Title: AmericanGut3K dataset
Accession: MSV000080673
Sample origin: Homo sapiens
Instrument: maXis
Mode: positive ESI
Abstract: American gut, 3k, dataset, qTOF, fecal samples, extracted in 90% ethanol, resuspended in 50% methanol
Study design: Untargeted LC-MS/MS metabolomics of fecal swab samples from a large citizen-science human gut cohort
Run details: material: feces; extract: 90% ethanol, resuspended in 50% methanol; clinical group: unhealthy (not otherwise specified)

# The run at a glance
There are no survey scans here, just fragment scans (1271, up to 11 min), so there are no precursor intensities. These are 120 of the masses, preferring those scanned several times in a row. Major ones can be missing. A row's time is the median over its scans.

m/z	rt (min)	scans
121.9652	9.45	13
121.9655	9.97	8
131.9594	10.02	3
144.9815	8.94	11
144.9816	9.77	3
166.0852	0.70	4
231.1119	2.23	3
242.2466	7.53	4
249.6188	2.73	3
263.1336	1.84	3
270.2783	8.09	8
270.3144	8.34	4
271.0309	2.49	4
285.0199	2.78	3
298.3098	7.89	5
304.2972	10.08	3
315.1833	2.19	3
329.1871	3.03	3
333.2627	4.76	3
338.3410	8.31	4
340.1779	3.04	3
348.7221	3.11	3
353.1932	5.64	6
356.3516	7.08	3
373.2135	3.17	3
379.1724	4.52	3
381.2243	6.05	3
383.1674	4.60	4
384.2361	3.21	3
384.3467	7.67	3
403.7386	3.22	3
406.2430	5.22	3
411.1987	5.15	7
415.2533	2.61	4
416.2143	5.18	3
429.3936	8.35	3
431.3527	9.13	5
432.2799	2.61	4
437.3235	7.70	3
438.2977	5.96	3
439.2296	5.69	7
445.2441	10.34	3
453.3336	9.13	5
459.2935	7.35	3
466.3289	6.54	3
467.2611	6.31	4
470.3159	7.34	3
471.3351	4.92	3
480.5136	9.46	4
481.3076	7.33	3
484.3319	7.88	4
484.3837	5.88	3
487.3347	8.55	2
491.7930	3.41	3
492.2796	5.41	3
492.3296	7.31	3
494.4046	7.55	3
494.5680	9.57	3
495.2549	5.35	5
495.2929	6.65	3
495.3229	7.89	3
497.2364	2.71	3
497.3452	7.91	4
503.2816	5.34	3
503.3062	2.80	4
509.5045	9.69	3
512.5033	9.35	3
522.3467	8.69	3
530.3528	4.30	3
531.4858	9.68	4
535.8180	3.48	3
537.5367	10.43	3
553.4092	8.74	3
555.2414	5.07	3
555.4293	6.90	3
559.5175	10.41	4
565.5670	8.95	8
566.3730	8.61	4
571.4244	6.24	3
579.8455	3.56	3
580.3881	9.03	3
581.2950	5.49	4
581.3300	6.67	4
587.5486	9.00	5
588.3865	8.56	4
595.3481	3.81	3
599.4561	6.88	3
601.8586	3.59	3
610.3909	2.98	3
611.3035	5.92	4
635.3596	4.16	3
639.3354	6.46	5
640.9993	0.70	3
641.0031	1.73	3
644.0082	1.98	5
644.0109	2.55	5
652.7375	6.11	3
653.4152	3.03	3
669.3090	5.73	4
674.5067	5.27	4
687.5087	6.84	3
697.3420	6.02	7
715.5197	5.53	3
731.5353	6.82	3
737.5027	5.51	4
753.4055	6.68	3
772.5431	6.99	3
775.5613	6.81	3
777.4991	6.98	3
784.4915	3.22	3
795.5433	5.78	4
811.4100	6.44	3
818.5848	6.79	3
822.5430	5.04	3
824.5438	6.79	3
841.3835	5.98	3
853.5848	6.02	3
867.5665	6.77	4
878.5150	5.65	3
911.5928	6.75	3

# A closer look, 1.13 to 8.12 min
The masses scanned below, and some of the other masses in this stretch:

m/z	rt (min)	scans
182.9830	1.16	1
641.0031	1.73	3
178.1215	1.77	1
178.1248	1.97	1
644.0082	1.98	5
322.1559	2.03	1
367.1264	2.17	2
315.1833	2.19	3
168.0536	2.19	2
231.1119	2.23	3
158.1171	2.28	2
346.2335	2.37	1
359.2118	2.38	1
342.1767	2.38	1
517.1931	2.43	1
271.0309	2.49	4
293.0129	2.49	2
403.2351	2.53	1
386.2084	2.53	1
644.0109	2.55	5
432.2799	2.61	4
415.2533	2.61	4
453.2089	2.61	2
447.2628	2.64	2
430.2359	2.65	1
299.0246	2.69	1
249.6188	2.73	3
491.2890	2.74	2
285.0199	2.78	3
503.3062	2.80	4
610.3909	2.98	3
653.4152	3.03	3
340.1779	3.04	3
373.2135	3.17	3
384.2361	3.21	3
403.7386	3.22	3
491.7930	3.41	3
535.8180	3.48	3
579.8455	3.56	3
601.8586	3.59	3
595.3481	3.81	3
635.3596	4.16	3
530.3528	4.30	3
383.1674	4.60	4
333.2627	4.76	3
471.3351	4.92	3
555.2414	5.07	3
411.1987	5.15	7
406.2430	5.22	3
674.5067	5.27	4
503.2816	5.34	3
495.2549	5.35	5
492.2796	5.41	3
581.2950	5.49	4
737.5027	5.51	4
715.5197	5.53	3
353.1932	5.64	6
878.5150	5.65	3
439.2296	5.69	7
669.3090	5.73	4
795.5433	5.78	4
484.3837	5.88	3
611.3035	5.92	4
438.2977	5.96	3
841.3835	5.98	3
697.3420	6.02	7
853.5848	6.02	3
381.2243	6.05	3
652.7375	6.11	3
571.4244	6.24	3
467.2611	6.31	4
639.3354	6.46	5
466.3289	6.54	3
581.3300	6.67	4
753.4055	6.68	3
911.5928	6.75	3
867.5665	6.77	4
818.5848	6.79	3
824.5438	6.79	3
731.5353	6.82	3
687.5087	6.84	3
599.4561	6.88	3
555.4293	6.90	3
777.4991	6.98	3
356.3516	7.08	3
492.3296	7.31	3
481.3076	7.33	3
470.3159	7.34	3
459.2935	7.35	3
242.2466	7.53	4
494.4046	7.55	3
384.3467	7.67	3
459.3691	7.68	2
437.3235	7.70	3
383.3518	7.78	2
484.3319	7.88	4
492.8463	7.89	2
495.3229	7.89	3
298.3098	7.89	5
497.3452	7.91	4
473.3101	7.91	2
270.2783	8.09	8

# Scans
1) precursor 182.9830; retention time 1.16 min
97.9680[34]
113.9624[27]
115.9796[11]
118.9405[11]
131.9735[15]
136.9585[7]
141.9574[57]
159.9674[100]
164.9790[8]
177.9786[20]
Reads as inorganic or metal-containing ion. Estimated probability 0.80.

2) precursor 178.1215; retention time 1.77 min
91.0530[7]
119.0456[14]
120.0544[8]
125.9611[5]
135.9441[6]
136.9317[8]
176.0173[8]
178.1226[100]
Composition C11H16NO+; not identified further. A better scan would help confirm this.

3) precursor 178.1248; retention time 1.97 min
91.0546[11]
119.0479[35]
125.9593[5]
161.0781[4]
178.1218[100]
Best ion formula, uncertain: C11H16NO+. Estimated probability 0.68.
Peaks:
91.0546 C7H7+
119.0479 C8H7O+
178.1218 precursor

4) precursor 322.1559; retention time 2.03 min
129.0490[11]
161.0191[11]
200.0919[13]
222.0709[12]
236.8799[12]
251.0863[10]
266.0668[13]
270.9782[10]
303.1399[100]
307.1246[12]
Best ion formula, uncertain: C19H20N3O2+. A better scan would help confirm this.

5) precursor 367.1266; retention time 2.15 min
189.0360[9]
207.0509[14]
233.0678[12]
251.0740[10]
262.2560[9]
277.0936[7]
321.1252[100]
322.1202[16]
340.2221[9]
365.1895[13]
Best ion formula, uncertain: C20H19N2O5+. A better scan would help confirm this.

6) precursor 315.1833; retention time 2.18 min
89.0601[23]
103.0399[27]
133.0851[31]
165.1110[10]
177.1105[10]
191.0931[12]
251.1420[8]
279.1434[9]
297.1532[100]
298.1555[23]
Likely magnesium adduct ion: MgC15H31O3S+. Estimated probability 0.50.

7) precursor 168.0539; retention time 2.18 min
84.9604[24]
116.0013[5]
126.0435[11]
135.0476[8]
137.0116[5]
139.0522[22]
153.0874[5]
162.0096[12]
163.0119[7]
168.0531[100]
Neutral losses: CH5N to 137.0116, C2H2O to 126.0435.

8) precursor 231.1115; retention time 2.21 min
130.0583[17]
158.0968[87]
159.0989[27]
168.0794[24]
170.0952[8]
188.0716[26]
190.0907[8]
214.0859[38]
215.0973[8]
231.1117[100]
Likely Tetrahydroharman-3-carboxylic acid, CC1NC(C(=O)O)Cc2c1[nH]c1ccccc21 (C13H14N2O2, [M+H]+). Estimated probability 0.76. Likely class: Harmala alkaloids. A better scan would help confirm this.
Chance of each structure for C13H14N2O2 [M+H]+:
Tetrahydroharman-3-carboxylic acid, CC1NC(C(=O)O)Cc2c1[nH]c1ccccc21 76%
not listed 24%
Peaks:
158.0968 C11H12N+
168.0794 C12H10N+
170.0952 C12H12N+
214.0859 C13H12NO2+
231.1117 precursor

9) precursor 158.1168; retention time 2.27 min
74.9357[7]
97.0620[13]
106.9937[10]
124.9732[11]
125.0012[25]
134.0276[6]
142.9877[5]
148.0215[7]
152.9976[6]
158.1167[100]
Composition C8H16NO2+; not identified further. A better scan would help confirm this.

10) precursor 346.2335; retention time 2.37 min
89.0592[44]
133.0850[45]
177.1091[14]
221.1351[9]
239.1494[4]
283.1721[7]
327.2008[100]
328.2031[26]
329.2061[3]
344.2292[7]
[M+NH4]+ of C14H30O8; best candidate, uncertain: heptaethylene glycol, OCCOCCOCCOCCOCCOCCOCCO. What was isolated is the M+2 isotope of that ion. Estimated probability 0.58.

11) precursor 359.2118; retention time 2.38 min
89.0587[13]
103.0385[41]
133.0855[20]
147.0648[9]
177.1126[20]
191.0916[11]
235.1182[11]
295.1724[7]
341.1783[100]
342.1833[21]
Likely magnesium adduct ion: MgC17H35O4S+. Estimated probability 0.81.

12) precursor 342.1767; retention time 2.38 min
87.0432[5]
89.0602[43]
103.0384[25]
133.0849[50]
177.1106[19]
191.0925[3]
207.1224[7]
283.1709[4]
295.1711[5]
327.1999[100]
Low-mass fragments fit 103.0384 C4H7O3+, 89.0602 C4H9O2+, 87.0432 C4H7O2+.

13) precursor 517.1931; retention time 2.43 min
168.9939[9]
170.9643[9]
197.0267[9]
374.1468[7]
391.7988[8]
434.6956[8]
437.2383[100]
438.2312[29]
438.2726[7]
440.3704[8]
Best ion formula, uncertain: C18H38NaO13S+. This ion alone may not settle the call.

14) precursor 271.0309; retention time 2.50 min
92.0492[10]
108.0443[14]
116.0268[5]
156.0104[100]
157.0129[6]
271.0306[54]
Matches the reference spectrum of sulfamethizole. Formula C9H10N4O2S2, ion [M+H]+, structure Cc1nnc(NS(=O)(=O)c2ccc(N)cc2)s1. Belongs to Benzenoids > Benzene and substituted derivatives.
Peaks:
92.0492 C6H6N+
108.0443 C6H6NO+
116.0268 C3H6N3S+
156.0104 C6H6NO2S+
271.0306 precursor

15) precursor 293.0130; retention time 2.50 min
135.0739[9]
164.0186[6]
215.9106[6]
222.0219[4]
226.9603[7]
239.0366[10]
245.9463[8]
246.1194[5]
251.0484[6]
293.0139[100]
Appears at about the same time as scan 14, and the two masses fit one molecule, C9H10N4O2S2, as [M+H]+ there and [M+Na]+ here. That would make the ion C9H10N4NaO2S2+.

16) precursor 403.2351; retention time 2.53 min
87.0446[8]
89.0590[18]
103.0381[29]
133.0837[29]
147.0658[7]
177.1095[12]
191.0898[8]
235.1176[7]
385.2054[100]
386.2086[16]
Likely magnesium adduct ion: MgC14H36N4O6Na+. Estimated probability 0.73.

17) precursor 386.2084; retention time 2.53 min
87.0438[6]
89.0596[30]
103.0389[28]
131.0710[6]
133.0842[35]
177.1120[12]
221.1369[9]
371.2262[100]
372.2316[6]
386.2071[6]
Likely magnesium adduct ion: MgC13H34N2O9+. Estimated probability 0.74.

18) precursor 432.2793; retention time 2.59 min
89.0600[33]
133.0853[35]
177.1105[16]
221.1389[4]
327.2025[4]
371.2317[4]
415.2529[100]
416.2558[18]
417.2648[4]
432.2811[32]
Likely Nonaethylene glycol, OCCOCCOCCOCCOCCOCCOCCOCCOCCO (C18H38O10, [M+NH4]+). Estimated probability 0.87. Likely class: Organooxygen compounds.
Chance of each structure for C18H38O10 [M+NH4]+:
Nonaethylene glycol, OCCOCCOCCOCCOCCOCCOCCOCCOCCO 87%
not listed 13%
Peaks:
89.0600 C4H9O2+
133.0853 C6H13O3+
327.2025 C14H31O8+
415.2529 C18H39O10+
432.2811 precursor

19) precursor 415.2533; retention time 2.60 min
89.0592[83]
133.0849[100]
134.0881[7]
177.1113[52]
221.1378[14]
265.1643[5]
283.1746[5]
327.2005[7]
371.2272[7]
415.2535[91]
Appears at about the same time as scan 18, and the two masses fit one molecule, C18H38O10, as [M+NH4]+ there and [M+H]+ here. Putatively Nonaethylene glycol (C18H38O10, [M+H]+): OCCOCCOCCOCCOCCOCCOCCOCCOCCO. Belongs to Organic oxygen compounds / Organooxygen compounds.
Peaks:
89.0592 C4H9O2+
133.0849 C6H13O3+
177.1113 C8H17O4+
221.1378 C10H21O5+
265.1643 C12H25O6+
283.1746 C12H27O7+
327.2005 C14H31O8+
371.2272 C16H35O9+
415.2535 precursor

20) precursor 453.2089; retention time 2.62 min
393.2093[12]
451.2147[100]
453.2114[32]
Elutes with scan 18, and together they fit one molecule, C18H38O10, as [M+NH4]+ there and [M+K]+ here. So this ion is probably C18H38KO10+.

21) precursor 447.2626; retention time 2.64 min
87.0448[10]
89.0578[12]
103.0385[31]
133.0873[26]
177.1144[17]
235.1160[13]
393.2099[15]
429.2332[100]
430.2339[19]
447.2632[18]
Low-mass fragments fit 103.0385 C4H7O3+, 87.0448 C4H7O2+.

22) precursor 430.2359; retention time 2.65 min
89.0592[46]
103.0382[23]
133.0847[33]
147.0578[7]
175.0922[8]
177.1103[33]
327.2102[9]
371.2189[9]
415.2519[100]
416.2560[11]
Low-mass fragments fit 103.0382 C4H7O3+, 89.0592 C4H9O2+.

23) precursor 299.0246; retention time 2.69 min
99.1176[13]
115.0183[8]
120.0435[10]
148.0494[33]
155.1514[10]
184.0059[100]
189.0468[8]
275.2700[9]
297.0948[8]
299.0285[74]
No annotation.

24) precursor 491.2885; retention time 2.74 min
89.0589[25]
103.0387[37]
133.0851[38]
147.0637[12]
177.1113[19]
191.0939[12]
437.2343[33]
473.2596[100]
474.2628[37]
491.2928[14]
Best ion formula, uncertain: C28H44O5P+. The call may need more than this one scan.

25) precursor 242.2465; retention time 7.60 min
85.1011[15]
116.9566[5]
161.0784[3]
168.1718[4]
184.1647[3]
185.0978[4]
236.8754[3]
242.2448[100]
Best ion formula, uncertain: C15H32NO+. A better scan would help confirm this.

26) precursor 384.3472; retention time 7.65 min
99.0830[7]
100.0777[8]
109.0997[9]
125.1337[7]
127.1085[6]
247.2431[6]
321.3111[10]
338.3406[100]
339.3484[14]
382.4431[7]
Ion C23H46NO3+, likely [M+H]+ of C23H45NO3; structure open. Estimated probability 0.78.
Peaks:
338.3406 C22H44NO+

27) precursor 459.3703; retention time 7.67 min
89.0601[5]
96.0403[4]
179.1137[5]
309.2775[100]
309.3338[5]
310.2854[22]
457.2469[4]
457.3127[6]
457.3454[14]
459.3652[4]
Tentatively the lipid FA 18:1 ester of tetraethylene glycol (C26H50O6, [M+H]+). A better scan would help confirm this. Estimated probability 0.66.
Peaks:
309.2775 C20H37O2+
459.3652 precursor

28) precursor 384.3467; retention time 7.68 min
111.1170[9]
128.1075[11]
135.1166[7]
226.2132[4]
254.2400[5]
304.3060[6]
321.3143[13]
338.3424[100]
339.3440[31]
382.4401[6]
Ion C23H46NO3+, likely [M+H]+ of C23H45NO3; structure open. Estimated probability 0.77.
Peaks:
111.1170 C8H15+
128.1075 C7H14NO+
135.1166 C10H15+
321.3143 C22H41O+
338.3424 C22H44NO+

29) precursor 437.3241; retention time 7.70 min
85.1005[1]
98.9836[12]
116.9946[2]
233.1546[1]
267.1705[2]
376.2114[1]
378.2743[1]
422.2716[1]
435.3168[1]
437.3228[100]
Best ion formula, uncertain: C24H46NaO5+. This ion alone may not settle the call. Estimated probability 0.66.
Peaks:
85.1005 C6H13+
233.1546 C15H21O2+

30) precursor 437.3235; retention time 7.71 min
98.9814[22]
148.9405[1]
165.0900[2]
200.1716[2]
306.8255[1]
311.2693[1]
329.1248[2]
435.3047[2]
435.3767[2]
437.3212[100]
Best ion formula, uncertain: C24H46NaO5+. This ion alone may not settle the call.

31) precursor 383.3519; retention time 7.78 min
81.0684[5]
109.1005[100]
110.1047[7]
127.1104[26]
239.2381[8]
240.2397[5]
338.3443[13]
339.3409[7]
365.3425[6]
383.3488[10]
Composition C24H47O3+; not identified further. A better scan would help confirm this. Estimated probability 0.96.
Peaks:
109.1005 C8H13+
365.3425 C24H45O2+
383.3488 precursor

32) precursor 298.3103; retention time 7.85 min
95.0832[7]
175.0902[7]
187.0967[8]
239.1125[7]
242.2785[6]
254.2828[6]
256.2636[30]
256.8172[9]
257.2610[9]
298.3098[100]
Best ion formula, uncertain: C19H40NO+.

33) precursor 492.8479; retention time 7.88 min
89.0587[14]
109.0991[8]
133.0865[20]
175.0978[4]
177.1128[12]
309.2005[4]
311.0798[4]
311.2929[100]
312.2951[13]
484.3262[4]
Low-mass fragments fit 133.0865 C6H13O3+, 89.0587 C4H9O2+.

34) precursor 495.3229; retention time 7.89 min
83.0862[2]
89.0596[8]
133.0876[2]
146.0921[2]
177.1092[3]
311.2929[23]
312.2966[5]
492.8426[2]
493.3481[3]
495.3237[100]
Low-mass fragments fit 89.0596 C4H9O2+, 83.0862 C6H11+.

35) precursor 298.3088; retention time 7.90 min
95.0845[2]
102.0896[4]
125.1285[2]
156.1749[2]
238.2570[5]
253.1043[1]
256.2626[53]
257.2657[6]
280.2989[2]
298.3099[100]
Ion C19H40NO+, likely [M+H]+ of C19H39NO; structure open. Estimated probability 0.86.
Peaks:
156.1749 C10H22N+
256.2626 C16H34NO+
298.3099 precursor

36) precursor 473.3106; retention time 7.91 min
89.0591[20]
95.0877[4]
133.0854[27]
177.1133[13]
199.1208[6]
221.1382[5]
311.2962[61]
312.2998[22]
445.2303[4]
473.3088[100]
Best ion formula, uncertain: C25H45O8+. A better scan would help confirm this.

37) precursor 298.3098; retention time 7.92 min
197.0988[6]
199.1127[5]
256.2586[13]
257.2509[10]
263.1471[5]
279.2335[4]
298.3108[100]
Best ion formula, uncertain: C19H40NO+.

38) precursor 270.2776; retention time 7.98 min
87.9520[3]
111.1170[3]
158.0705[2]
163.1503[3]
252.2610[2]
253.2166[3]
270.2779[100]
Best ion formula, uncertain: C17H36NO+. A better scan would help confirm this.

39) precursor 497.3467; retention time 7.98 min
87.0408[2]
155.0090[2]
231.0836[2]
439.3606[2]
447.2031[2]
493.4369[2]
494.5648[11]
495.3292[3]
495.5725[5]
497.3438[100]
Best ion formula, uncertain: C28H49O7+. A better scan would help confirm this.

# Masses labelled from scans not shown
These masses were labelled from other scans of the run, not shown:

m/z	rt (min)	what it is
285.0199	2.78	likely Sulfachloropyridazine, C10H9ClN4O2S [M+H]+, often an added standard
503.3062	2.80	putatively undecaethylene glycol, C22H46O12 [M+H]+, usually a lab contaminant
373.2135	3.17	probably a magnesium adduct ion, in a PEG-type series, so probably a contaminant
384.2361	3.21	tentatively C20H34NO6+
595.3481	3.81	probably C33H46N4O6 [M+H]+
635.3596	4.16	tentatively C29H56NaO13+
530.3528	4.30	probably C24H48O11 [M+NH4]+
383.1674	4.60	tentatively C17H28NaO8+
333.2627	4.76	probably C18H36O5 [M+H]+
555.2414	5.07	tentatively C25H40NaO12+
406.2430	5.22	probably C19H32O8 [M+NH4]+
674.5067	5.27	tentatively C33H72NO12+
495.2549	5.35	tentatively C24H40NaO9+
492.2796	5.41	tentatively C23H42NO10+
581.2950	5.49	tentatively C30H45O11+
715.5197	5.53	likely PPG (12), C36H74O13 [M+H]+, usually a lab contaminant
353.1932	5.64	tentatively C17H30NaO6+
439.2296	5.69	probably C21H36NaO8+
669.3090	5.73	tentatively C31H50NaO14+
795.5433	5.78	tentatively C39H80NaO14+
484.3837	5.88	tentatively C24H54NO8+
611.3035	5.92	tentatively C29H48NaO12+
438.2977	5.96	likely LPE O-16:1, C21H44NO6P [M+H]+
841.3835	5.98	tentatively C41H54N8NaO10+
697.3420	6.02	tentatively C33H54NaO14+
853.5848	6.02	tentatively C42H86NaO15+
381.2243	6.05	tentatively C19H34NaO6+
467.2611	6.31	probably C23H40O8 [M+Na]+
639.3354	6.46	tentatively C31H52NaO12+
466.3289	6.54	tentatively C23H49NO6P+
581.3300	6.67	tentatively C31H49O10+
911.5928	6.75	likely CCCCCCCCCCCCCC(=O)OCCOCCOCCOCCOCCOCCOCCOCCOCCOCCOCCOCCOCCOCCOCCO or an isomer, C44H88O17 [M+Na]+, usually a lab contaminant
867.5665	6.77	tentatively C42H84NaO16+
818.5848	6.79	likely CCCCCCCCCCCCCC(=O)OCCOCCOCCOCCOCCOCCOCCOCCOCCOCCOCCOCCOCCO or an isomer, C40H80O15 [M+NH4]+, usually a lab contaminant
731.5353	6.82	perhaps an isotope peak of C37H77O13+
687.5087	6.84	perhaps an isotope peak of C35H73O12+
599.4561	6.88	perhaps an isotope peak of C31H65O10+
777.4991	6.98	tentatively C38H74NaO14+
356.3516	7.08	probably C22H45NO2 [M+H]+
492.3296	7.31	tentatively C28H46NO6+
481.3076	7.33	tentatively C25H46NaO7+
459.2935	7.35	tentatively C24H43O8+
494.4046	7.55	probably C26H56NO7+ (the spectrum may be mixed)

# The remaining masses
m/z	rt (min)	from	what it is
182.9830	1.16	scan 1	probably an inorganic or metal-containing ion
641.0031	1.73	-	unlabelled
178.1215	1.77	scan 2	probably C11H16NO+
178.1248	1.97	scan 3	tentatively C11H16NO+
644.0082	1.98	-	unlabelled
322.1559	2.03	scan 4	tentatively C19H20N3O2+
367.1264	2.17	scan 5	tentatively C20H19N2O5+
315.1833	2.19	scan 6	probably a magnesium adduct ion
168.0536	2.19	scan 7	unlabelled
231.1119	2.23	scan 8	likely Tetrahydroharman-3-carboxylic acid, C13H14N2O2 [M+H]+
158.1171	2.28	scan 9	probably C8H16NO2+
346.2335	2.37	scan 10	perhaps an isotope peak of C14H34NO8+
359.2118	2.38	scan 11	probably a magnesium adduct ion
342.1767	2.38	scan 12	unlabelled
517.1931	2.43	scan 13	tentatively C18H38NaO13S+
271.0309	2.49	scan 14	putatively sulfamethizole, C9H10N4O2S2 [M+H]+, often an added standard
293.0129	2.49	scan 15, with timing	probably [M+Na]+ of the molecule that gives 271.0309 (putatively sulfamethizole), often an added standard
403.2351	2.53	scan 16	probably a magnesium adduct ion
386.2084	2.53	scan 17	probably a magnesium adduct ion
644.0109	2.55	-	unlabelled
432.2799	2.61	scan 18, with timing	probably [M+NH4]+ of the molecule that gives 415.2533 (putatively Nonaethylene glycol), usually a lab contaminant
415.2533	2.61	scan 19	putatively Nonaethylene glycol, C18H38O10 [M+H]+, usually a lab contaminant
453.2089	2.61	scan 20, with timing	probably [M+K]+ of the molecule that gives 415.2533 (putatively Nonaethylene glycol), usually a lab contaminant
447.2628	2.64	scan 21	unlabelled
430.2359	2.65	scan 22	unlabelled
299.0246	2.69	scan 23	unlabelled
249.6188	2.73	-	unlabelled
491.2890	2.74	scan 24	tentatively C28H44O5P+
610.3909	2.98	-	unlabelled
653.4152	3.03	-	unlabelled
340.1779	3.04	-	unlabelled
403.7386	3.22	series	likely a PEG-type polymer or detergent, one of a series with steps of C2H4O
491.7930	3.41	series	likely a PEG-type polymer or detergent, one of a series with steps of C2H4O
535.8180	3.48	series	likely a PEG-type polymer or detergent, one of a series with steps of C2H4O
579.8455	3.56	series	likely a PEG-type polymer or detergent, one of a series with steps of C2H4O
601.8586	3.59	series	likely a PEG-type polymer or detergent, one of a series with steps of C2H4O
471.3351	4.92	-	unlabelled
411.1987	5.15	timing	probably [M+Na]+ of the molecule that gives 406.2430 (C19H32O8)
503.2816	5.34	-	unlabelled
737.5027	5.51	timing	probably [M+Na]+ of the molecule that gives 715.5197 (likely PPG (12)), usually a lab contaminant
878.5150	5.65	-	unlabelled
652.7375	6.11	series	likely a PEG-type polymer or detergent, one of a series with steps of C2H4O
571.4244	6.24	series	likely a PEG-type polymer or detergent, one of a series with steps of C2H4O
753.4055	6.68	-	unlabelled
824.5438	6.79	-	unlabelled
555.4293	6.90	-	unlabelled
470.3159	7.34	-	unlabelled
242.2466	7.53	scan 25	tentatively C15H32NO+
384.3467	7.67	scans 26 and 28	probably C23H45NO3 [M+H]+
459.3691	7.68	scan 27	tentatively FA 18:1 ester of tetraethylene glycol, C26H50O6 [M+H]+, usually a lab contaminant
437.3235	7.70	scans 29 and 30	tentatively C24H46NaO5+
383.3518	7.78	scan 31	probably C24H47O3+
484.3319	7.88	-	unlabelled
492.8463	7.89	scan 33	unlabelled
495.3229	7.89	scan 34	unlabelled
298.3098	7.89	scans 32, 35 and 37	probably C19H39NO [M+H]+
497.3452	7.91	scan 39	tentatively C28H49O7+
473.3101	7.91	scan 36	tentatively C25H45O8+
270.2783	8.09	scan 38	tentatively C17H36NO+

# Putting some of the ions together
- At 2.49 min, 2 masses probably come from one molecule, putatively sulfamethizole (C9H10N4O2S2), often an added standard: 271.0309 [M+H]+ and 293.0129 [M+Na]+.
- At 2.61 min, 3 masses probably come from one molecule, putatively Nonaethylene glycol (C18H38O10), usually a lab contaminant: 415.2533 [M+H]+, 432.2799 [M+NH4]+ and 453.2089 [M+K]+.
- At 5.22 min, 2 masses probably come from one molecule, C19H32O8: 406.2430 [M+NH4]+ and 411.1987 [M+Na]+.
- At 5.53 min, 2 masses probably come from one molecule, likely PPG (12) (C36H74O13), usually a lab contaminant: 715.5197 [M+H]+ and 737.5027 [M+Na]+.